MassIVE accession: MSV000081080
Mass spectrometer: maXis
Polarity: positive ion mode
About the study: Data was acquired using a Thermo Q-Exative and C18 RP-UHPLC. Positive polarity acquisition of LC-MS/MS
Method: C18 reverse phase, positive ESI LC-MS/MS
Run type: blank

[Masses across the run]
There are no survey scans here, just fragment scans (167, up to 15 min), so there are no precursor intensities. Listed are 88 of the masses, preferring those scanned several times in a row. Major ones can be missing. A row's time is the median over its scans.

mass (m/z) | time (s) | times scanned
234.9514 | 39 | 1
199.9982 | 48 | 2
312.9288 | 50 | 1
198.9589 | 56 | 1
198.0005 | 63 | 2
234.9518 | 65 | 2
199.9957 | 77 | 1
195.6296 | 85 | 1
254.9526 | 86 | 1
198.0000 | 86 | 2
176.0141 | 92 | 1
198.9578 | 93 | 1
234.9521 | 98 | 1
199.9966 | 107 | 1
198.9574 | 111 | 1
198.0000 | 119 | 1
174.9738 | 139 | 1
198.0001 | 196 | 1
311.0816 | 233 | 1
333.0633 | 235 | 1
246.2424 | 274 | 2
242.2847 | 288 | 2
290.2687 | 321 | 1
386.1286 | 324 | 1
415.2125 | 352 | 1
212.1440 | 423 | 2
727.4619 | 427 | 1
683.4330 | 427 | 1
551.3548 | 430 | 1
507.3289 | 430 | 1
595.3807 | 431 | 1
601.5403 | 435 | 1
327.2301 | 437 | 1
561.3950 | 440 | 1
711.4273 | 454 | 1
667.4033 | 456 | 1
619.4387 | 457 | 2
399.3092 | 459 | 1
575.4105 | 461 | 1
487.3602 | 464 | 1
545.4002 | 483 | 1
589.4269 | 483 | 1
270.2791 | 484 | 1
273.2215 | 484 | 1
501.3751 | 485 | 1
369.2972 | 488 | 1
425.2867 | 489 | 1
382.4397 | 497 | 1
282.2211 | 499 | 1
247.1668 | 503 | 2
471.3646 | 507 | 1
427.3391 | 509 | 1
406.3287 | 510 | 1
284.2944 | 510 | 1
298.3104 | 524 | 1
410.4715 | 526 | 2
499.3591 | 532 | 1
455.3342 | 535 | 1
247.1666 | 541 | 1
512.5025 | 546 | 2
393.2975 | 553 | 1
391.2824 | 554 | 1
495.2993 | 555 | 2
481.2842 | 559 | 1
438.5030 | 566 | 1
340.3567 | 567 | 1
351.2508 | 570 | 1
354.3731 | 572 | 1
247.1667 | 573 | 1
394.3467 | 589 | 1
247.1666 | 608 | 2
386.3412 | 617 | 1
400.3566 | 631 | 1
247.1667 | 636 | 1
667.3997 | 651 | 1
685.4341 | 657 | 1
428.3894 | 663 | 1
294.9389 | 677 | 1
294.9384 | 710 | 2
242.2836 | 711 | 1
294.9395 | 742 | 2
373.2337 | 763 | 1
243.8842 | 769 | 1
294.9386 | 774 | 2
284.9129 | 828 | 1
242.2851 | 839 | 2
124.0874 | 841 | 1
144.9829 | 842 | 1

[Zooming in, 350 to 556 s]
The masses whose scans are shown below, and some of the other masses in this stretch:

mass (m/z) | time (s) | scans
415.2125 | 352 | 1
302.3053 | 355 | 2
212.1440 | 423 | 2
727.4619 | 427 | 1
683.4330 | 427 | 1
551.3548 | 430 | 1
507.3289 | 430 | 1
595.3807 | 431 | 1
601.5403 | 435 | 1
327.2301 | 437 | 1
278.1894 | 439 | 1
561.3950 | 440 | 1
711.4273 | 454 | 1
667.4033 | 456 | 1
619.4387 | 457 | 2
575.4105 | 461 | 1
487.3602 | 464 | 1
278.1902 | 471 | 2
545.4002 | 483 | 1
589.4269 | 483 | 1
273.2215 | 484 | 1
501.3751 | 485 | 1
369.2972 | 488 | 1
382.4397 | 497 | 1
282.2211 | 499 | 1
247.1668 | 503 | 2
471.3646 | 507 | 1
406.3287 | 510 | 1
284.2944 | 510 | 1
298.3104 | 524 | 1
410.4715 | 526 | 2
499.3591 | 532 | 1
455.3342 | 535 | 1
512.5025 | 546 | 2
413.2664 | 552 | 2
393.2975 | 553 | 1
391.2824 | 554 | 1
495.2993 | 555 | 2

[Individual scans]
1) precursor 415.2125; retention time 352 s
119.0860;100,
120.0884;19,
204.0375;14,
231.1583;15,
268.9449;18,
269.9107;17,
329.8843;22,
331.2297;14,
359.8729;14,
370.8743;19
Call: Tentative composition C24H31O6+. Much of the strong signal is not assigned to this ion.

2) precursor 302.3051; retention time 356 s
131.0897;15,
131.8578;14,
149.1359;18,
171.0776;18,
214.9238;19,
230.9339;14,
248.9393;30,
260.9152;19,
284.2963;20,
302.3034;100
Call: Tentative composition C18H40NO2+. Much of the strong signal is not assigned to this ion.

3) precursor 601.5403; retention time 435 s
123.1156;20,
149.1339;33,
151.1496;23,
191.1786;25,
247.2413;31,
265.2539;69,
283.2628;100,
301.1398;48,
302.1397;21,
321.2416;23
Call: Tentative composition C36H73O6+. Confidence 0.73.
Peaks: m/z 123.1156 C9H15+; m/z 191.1786 C14H23+; m/z 247.2413 C18H31+; m/z 265.2539 C18H33O+; m/z 283.2628 C18H35O2+; m/z 321.2416 C20H33O3+

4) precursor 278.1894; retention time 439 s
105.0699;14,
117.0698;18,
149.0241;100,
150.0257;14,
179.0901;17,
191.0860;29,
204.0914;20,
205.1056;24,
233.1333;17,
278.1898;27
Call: Ion formula C20H24N+; adduct and structure open. Much of the strong signal is not assigned to this ion.

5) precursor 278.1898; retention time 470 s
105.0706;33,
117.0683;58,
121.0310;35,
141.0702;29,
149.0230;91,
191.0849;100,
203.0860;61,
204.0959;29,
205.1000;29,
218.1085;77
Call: Ion formula C20H24N+; adduct and structure open. Much of the strong signal is not assigned to this ion.

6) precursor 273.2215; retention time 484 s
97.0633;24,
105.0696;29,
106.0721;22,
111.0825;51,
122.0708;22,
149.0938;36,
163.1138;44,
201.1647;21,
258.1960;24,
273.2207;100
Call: Ion formula C19H29O+; adduct and structure open. Much of the strong signal is not assigned to this ion.

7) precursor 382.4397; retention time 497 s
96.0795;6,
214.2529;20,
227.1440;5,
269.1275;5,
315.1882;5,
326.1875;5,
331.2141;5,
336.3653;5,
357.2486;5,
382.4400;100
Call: Tentative composition C26H56N+.

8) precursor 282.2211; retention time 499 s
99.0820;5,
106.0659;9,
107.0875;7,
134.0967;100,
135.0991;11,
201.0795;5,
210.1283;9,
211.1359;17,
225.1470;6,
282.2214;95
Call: Tentatively DBDPA, CC(C)(C)c1ccc(Nc2ccc(C(C)(C)C)cc2)cc1 or a related isomer (C20H27N, [M+H]+). A better scan would help confirm this. Confidence 0.57.
Peaks: m/z 106.0659 C7H8N+; m/z 134.0967 C9H12N+; m/z 210.1283 C15H16N+ (loss of C5H12); m/z 282.2214 precursor
Structure candidates for C20H27N [M+H]+, most likely first: DBDPA, CC(C)(C)c1ccc(Nc2ccc(C(C)(C)C)cc2)cc1 40%; N-phenyl-4-(2,4,4-trimethylpentan-2-yl)aniline, CC(C)(C)CC(C)(C)c1ccc(Nc2ccccc2)cc1 13%; not listed 47%

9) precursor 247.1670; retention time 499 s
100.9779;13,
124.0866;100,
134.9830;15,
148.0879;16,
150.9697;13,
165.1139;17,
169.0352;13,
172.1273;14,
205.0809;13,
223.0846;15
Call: Tentative composition C12H19N6+. A better scan would help confirm this. Much of the strong signal is not assigned to this ion.

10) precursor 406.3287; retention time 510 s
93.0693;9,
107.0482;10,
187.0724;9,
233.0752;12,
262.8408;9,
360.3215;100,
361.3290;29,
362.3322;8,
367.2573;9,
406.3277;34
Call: Ion formula C25H44NO3+; adduct and structure open. A better scan would help confirm this.

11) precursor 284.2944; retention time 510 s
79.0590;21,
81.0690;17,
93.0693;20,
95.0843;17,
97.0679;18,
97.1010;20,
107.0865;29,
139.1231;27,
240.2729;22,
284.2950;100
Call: Tentative composition C18H38NO+. Much of the strong signal is not assigned to this ion.

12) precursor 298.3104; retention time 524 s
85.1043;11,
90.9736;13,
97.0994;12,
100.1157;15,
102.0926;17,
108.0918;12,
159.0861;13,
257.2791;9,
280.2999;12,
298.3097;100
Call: Ion formula C19H40NO+; adduct and structure open.

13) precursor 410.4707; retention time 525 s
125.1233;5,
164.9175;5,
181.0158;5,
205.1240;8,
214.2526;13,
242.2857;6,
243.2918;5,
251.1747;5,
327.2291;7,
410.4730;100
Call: Tentative composition C28H60N+.

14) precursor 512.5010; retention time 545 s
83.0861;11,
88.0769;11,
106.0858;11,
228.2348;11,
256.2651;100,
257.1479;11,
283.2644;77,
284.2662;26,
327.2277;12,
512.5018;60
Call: Ion formula C32H66NO3+; adduct and structure open. A better scan would help confirm this. Confidence 0.94.
Peaks: m/z 83.0861 C6H11+; m/z 88.0769 C4H10NO+; m/z 106.0858 C4H12NO2+; m/z 256.2651 C16H34NO+; m/z 283.2644 C18H35O2+; m/z 512.5018 precursor

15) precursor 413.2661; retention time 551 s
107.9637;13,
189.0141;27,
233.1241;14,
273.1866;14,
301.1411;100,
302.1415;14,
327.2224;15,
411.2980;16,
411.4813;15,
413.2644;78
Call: Tentative composition C24H38NaO4+.

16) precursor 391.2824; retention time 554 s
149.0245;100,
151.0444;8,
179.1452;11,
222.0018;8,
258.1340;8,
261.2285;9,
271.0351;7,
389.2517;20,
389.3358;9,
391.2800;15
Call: Tentative composition C24H39O4+. Confidence 0.83. Likely class: Benzene and substituted derivatives. A better scan would help confirm this.
Peaks: m/z 149.0245 C8H5O3+; m/z 391.2800 precursor

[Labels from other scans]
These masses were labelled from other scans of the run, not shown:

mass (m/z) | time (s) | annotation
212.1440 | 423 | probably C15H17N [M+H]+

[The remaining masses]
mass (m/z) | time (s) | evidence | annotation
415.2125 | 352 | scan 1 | tentatively C24H31O6+ (the spectrum may be mixed)
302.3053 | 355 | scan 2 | tentatively C18H40NO2+ (the spectrum may be mixed)
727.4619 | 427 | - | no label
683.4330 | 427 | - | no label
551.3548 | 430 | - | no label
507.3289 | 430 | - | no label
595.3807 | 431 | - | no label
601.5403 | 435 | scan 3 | tentatively C36H73O6+
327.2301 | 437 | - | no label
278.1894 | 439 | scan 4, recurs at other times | probably C20H24N+ (the spectrum may be mixed) (perhaps background, or a peak's tail)
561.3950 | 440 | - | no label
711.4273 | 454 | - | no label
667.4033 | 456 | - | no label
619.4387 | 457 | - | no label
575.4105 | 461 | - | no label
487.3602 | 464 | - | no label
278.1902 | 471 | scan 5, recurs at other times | probably C20H24N+ (the spectrum may be mixed) (perhaps background, or a peak's tail)
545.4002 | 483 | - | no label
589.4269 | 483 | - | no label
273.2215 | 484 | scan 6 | probably C19H29O+ (the spectrum may be mixed)
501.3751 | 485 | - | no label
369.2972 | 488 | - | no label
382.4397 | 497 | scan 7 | tentatively C26H56N+
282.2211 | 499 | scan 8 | tentatively DBDPA or an isomer, C20H27N [M+H]+, usually a lab contaminant
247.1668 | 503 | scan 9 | tentatively C12H19N6+ (the spectrum may be mixed)
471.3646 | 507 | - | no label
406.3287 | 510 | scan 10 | probably C25H44NO3+
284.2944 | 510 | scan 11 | tentatively C18H38NO+ (the spectrum may be mixed)
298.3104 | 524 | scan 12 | probably C19H40NO+
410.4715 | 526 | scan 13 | tentatively C28H60N+
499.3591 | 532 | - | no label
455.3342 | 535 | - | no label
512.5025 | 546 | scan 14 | probably C32H66NO3+
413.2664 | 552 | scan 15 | tentatively C24H38NaO4+
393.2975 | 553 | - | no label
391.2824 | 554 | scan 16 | tentatively C24H39O4+
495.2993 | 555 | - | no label